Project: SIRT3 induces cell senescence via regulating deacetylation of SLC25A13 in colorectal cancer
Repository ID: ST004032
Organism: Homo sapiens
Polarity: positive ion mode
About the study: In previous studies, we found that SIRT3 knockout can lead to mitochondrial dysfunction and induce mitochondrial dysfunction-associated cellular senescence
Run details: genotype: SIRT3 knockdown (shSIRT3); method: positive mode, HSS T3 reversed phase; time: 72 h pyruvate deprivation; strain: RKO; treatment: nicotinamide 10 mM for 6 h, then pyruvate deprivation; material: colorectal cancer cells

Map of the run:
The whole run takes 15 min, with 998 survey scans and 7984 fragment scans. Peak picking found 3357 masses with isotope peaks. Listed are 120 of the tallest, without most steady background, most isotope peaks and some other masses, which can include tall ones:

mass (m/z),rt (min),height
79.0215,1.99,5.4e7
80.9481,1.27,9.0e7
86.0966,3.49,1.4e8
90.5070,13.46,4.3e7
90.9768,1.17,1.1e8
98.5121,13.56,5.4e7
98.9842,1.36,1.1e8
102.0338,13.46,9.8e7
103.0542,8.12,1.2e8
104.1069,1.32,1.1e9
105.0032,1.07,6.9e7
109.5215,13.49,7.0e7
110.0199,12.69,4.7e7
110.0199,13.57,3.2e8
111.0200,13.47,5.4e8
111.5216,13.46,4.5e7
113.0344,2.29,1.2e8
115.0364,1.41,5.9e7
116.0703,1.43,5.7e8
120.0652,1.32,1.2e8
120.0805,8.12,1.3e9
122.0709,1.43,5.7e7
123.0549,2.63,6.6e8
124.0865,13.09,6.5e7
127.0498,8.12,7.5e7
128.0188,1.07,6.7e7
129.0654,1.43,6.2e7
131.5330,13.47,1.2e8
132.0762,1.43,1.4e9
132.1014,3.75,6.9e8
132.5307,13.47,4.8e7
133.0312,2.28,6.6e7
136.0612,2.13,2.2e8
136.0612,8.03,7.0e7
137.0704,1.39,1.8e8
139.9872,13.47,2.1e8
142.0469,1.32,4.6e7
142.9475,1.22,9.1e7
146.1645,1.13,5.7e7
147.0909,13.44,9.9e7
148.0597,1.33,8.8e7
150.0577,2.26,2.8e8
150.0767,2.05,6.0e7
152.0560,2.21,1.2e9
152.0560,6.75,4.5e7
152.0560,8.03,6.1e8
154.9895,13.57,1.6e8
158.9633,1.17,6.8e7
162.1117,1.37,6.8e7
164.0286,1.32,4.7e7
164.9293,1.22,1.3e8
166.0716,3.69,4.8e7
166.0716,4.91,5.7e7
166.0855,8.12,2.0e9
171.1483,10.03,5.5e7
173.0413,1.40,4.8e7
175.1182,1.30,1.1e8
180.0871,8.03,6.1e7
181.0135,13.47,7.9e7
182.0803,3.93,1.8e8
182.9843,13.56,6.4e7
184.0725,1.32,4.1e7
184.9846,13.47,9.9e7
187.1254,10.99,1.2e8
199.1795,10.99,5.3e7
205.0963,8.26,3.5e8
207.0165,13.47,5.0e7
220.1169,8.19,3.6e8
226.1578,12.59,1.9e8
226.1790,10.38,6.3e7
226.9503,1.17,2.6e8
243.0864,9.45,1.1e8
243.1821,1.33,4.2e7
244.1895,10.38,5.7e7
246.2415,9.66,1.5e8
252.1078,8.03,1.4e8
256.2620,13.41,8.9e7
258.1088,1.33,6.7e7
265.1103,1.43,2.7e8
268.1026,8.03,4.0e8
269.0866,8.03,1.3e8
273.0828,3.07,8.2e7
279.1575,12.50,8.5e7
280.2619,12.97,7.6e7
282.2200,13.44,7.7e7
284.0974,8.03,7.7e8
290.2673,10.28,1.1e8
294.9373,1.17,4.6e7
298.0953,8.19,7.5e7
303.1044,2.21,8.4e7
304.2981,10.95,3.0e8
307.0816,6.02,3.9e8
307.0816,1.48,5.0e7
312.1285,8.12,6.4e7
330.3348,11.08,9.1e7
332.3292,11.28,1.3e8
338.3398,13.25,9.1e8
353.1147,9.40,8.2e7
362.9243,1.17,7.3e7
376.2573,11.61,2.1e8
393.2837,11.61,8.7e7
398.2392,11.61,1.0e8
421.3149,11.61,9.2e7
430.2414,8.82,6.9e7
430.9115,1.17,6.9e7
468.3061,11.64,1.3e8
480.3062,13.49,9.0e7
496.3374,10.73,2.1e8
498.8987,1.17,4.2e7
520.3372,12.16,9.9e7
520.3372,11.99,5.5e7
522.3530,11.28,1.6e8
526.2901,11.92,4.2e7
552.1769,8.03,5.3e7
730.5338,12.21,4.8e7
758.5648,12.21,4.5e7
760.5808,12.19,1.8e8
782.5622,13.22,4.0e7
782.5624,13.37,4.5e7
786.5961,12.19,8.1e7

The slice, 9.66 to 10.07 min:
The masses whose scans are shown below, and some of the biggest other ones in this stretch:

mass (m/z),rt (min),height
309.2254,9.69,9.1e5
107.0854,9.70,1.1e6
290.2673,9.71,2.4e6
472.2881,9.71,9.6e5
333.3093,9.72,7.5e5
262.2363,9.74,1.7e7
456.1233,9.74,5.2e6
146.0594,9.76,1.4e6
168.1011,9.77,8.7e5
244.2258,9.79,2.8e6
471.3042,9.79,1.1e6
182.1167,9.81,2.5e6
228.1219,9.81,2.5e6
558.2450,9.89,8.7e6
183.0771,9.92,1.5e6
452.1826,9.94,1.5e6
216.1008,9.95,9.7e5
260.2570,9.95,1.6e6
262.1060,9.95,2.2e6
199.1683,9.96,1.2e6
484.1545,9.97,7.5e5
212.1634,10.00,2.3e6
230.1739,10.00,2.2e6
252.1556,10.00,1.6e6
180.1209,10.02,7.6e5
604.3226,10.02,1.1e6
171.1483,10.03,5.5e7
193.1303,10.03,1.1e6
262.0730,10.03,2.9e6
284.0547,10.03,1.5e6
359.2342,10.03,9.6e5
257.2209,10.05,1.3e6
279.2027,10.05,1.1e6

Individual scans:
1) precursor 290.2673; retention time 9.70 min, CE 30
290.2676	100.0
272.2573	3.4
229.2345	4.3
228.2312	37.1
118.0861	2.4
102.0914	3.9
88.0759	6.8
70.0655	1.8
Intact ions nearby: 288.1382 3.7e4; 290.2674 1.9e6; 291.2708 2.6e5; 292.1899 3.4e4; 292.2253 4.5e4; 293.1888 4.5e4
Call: Likely formula C16H35NO3 ([M+H]+, ion C16H36NO3+).
Ranked candidates for C16H35NO3 [M+H]+: 0.23 N,N-bis(2-hydroxyethyl)dodecan-1-amine oxide, CCCCCCCCCCCC[N+]([O-])(CCO)CCO; 0.21 2-[decyl-[2-(2-hydroxyethoxy)ethyl]amino]ethanol, CCCCCCCCCCN(CCO)CCOCCO; 0.05 1-[bis(2-hydroxyethyl)amino]dodecan-2-ol, CCCCCCCCCCC(O)CN(CCO)CCO; 0.51 other
Peaks: 290.2676 precursor; 272.2573 C16H34NO2+; 228.2312 C14H30NO+; 118.0861 C5H12NO2+; 102.0914 C5H12NO+; 88.0759 C4H10NO+; 70.0655 C4H8N+

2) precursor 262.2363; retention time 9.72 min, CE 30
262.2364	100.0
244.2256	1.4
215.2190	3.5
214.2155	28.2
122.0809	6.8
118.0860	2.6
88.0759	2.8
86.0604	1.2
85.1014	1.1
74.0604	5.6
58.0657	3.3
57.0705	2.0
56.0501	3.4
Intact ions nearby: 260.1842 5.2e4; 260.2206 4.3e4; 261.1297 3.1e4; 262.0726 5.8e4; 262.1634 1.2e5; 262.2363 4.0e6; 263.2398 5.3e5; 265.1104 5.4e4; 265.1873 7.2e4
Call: Composition C14H32NO3+; not identified further.
Peaks: 262.2364 precursor; 214.2155 C13H28NO+; 122.0809 C4H12NO3+; 118.0860 C5H12NO2+; 88.0759 C4H10NO+; 86.0604 C4H8NO+; 85.1014 C6H13+; 74.0604 C3H8NO+; 58.0657 C3H8N+; 57.0705 C4H9+; 56.0501 C3H6N+

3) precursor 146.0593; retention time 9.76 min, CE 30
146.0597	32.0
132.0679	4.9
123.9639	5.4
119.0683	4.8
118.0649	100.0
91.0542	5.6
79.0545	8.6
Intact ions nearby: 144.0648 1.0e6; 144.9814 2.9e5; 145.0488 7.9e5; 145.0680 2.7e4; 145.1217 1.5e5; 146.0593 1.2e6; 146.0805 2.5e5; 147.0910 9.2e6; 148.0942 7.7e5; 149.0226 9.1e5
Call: Composition C9H8NO+; not identified further.
Peaks: 146.0597 precursor; 118.0649 C8H8N+; 91.0542 C7H7+; 79.0545 C6H7+

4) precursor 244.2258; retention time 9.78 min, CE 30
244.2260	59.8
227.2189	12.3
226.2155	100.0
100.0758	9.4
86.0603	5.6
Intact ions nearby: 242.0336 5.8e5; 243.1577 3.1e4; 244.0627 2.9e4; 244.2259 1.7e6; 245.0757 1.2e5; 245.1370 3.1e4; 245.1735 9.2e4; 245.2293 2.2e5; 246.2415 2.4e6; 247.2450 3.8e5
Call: Likely formula C14H29NO2 ([M+H]+, ion C14H30NO2+).
Peaks: 244.2260 precursor; 226.2155 C14H28NO+; 100.0758 C5H10NO+; 86.0603 C4H8NO+

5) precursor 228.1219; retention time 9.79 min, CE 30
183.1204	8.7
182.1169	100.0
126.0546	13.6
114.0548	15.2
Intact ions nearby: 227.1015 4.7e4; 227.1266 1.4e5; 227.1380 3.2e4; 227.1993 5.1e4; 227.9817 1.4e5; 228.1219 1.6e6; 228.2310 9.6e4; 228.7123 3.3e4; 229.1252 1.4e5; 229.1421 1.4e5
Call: Likely formula C11H17NO4 ([M+H]+, ion C11H18NO4+). Class: Carboxylic acids and derivatives.
Ranked candidates for C11H17NO4 [M+H]+: 0.15 2-(2,6-dioxopiperidin-1-yl)-4-methylpentanoic acid, CC(C)CC(C(=O)O)N1C(=O)CCCC1=O; 0.14 2-(2,6-dioxopiperidin-1-yl)-3-methylpentanoic acid, CCC(C)C(C(=O)O)N1C(=O)CCCC1=O; 0.08 2-(2,6-dioxopiperidin-1-yl)hexanoic acid, CCCCC(C(=O)O)N1C(=O)CCCC1=O; 0.63 other
Peaks: 182.1169 C10H16NO2+; 126.0546 C6H8NO2+; 114.0548 C5H8NO2+

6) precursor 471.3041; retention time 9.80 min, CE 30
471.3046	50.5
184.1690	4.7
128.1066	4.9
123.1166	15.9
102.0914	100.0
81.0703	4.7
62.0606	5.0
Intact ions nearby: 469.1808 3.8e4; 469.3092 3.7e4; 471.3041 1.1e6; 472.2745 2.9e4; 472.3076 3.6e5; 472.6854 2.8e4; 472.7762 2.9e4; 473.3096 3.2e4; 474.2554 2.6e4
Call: Best ion formula, uncertain: C24H43N2O7+.
Peaks: 471.3046 precursor; 184.1690 C11H22NO+; 128.1066 C7H14NO+; 123.1166 C9H15+; 102.0914 C5H12NO+; 81.0703 C6H9+; 62.0606 C2H8NO+

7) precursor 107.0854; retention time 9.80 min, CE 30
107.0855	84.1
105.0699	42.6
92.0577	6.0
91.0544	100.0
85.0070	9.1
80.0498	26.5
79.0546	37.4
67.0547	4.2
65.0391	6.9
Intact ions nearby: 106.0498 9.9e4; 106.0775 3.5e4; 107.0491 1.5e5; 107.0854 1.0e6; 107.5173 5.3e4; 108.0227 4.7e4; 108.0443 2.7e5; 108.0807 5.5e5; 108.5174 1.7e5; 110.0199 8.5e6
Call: Composition C8H11+; not identified further.
Ranked candidates for C8H12O [M+H-H2O]+: 0.07 2,5-dimethylcyclohexa-2,4-dien-1-ol, CC1=CC=C(C)C(O)C1; 0.06 1,5-dimethylcyclohexa-2,4-dien-1-ol, CC1=CC=CC(C)(O)C1; 0.05 1,4-dimethylcyclohexa-2,4-dien-1-ol, CC1=CCC(C)(O)C=C1; 0.82 other
Peaks: 107.0855 precursor; 91.0544 C7H7+; 79.0546 C6H7+; 67.0547 C5H7+; 65.0391 C5H5+

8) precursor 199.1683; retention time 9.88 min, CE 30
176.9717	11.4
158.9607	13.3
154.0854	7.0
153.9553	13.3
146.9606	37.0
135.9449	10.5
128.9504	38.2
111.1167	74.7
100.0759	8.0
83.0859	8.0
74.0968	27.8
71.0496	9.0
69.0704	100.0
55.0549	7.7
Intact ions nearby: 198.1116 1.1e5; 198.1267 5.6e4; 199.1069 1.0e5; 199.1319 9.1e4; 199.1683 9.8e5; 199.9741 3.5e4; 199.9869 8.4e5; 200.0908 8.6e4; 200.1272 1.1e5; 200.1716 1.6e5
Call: Likely formula C12H22O2 ([M+H]+, ion C12H23O2+).
Peaks: 111.1167 C8H15+; 83.0859 C6H11+; 71.0496 C4H7O+; 69.0704 C5H9+; 55.0549 C4H7+

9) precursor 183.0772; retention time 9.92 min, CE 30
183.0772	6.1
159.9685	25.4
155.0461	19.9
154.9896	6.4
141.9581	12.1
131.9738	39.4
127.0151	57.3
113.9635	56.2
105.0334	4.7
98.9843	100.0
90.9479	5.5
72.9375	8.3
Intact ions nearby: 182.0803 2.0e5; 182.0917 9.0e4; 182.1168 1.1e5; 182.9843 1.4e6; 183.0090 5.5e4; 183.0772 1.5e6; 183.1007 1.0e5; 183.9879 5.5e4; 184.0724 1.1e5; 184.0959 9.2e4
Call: Tentatively Triethyl phosphate, CCOP(=O)(OCC)OCC (C6H15O4P, [M+H]+). The call may need more than this one scan. The spectrum may be mixed.
Ranked candidates for C6H15O4P [M+H]+: 0.68 Triethyl phosphate, CCOP(=O)(OCC)OCC; 0.32 other
Peaks: 183.0772 precursor; 155.0461 C4H12O4P+; 127.0151 C2H8O4P+; 98.9843 H4O4P+

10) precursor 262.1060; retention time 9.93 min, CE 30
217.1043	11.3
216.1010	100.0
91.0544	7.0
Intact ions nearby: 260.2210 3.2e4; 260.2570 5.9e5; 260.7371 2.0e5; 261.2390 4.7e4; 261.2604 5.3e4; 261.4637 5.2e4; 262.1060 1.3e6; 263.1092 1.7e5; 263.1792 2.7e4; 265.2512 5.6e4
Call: Likely formula C14H15NO4 ([M+H]+, ion C14H16NO4+).
Peaks: 216.1010 C13H14NO2+; 91.0544 C7H7+

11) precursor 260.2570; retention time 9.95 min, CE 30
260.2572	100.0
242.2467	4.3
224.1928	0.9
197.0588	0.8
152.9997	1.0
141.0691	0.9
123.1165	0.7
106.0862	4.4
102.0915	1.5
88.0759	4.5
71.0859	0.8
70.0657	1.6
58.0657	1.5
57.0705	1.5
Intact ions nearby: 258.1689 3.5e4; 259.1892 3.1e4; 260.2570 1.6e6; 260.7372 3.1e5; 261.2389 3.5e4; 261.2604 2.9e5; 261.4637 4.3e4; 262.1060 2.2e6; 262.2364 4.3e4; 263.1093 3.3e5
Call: Composition C15H34NO2+; not identified further. Class: Fatty Acyls.
Peaks: 260.2572 precursor; 242.2467 C15H32NO+; 123.1165 C9H15+; 71.0859 C5H11+; 57.0705 C4H9+

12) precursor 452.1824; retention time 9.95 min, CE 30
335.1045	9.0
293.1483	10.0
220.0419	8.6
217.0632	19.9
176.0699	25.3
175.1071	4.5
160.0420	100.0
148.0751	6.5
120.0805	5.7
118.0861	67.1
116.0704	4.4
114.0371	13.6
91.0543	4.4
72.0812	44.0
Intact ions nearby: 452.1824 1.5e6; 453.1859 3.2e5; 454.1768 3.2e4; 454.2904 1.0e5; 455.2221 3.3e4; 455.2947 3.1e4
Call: Candidate ion formulas, none certain: C21H30N3O6S+ 0.75. If right, neutral C21H29N3O6S, [M+H]+. If C21H30N3O6S+: assigned ions: 335.1045 C16H19N2O4S+, 293.1483 C15H21N2O4+, 220.0419 C11H10NO2S+, 217.0632 C8H13N2O3S+, 176.0699 C10H10NO2+, 175.1071 C7H15N2O3+, 160.0420 C6H10NO2S+, 148.0751 C9H10NO+, 120.0805 C8H10N+, 118.0861 C5H12NO2+, 116.0704 C5H10NO2+, 114.0371 C5H8NS+, 91.0543 C7H7+, 72.0812 C4H10N+. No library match.

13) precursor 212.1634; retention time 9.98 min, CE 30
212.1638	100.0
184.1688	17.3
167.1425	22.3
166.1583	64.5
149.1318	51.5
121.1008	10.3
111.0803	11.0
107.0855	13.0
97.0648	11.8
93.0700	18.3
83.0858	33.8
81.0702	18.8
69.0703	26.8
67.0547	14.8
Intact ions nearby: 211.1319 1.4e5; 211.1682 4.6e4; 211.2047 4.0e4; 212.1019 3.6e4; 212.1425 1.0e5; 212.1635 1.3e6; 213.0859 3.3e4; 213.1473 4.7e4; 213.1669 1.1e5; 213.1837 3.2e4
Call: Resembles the [M+H-H2O]+ spectrum of Dodecanedioic acid (O=C(O)CCCCCCCCCCC(=O)O, m/z 213.1485); the precursor differs by +HN -O. (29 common, 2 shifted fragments) That gives C12H22NO2+. The scaffold is a hypothesis.
Peaks: 212.1638 precursor; 167.1425 C11H19O+; 166.1583 C11H20N+; 149.1318 C11H17+; 121.1008 C9H13+; 111.0803 C7H11O+; 107.0855 C8H11+; 97.0648 C6H9O+; 93.0700 C7H9+; 83.0858 C6H11+; 81.0702 C6H9+; 69.0703 C5H9+; 67.0547 C5H7+

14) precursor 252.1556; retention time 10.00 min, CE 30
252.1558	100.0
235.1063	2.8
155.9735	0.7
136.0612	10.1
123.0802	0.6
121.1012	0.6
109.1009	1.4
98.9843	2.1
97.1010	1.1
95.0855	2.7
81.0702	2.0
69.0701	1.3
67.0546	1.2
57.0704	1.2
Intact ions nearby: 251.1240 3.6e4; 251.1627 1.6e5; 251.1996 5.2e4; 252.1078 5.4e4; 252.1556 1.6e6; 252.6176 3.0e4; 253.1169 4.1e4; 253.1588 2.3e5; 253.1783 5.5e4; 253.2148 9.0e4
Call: Likely formula C12H23NO3 ([M+Na]+, ion C12H23NNaO3+). This ion alone may not settle the call.
Peaks: 252.1558 precursor; 123.0802 C8H11O+; 121.1012 C9H13+; 109.1009 C8H13+; 97.1010 C7H13+; 95.0855 C7H11+; 81.0702 C6H9+; 69.0701 C5H9+; 67.0546 C5H7+; 57.0704 C4H9+

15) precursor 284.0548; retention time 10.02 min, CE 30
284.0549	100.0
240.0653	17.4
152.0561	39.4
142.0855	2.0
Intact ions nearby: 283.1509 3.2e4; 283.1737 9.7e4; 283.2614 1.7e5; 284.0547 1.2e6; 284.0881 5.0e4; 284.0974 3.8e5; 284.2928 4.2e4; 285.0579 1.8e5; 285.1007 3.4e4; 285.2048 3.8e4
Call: Best ion formula, uncertain: C10H15NNaO5S+. This ion alone may not settle the call.
Peaks: 284.0549 precursor; 240.0653 C9H15NNaO3S+; 152.0561 C4H10NO5+; 142.0855 C7H12NO2+

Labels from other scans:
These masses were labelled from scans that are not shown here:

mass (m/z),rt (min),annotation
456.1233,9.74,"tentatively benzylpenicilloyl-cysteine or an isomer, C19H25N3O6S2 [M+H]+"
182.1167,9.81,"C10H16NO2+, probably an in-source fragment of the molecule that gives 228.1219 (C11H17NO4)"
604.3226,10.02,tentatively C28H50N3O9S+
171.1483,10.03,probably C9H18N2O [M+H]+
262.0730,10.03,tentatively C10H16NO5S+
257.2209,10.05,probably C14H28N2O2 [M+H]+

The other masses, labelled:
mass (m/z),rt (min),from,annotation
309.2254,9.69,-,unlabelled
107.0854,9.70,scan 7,C8H11+
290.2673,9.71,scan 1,probably C16H35NO3 [M+H]+
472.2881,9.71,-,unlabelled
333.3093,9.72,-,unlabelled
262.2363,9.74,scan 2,C14H32NO3+
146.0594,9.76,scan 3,C9H8NO+
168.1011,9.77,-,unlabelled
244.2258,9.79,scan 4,probably C14H29NO2 [M+H]+
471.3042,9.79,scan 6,tentatively C24H43N2O7+
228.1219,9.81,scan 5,probably C11H17NO4 [M+H]+
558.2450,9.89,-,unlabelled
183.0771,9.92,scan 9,"tentatively Triethyl phosphate, C6H15O4P [M+H]+ (the spectrum may be mixed), usually a lab contaminant"
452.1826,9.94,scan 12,unlabelled
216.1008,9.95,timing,probably an in-source fragment of the molecule that gives 262.1060 (C14H15NO4)
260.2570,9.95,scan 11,C15H34NO2+
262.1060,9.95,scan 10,probably C14H15NO4 [M+H]+
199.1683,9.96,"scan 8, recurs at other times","probably C12H22O2 [M+H]+ (perhaps background, or a peak's tail)"
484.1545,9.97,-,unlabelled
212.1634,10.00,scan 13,C12H22NO2+
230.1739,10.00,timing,probably [M+H]+ of the molecule that gives 252.1556 (C12H23NO3)
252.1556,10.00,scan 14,probably C12H23NO3 [M+Na]+
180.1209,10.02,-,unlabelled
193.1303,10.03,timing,probably [M+Na]+ of the molecule that gives 171.1483 (C9H18N2O)
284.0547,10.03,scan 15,tentatively C10H15NNaO5S+
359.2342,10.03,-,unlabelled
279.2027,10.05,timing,probably [M+Na]+ of the molecule that gives 257.2209 (C14H28N2O2)

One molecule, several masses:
- At 9.81 min, 2 masses probably come from one molecule, C11H17NO4: 228.1219 [M+H]+ and 182.1167 fragment.
- At 9.95 min, 2 masses probably come from one molecule, C14H15NO4: 262.1060 [M+H]+ and 216.1008 fragment.
- At 10.00 min, 2 masses probably come from one molecule, C12H23NO3: 252.1556 [M+Na]+ and 230.1739 [M+H]+.
- At 10.03 min, 2 masses probably come from one molecule, C9H18N2O: 171.1483 [M+H]+ and 193.1303 [M+Na]+.
- At 10.05 min, 2 masses probably come from one molecule, C14H28N2O2: 257.2209 [M+H]+ and 279.2027 [M+Na]+.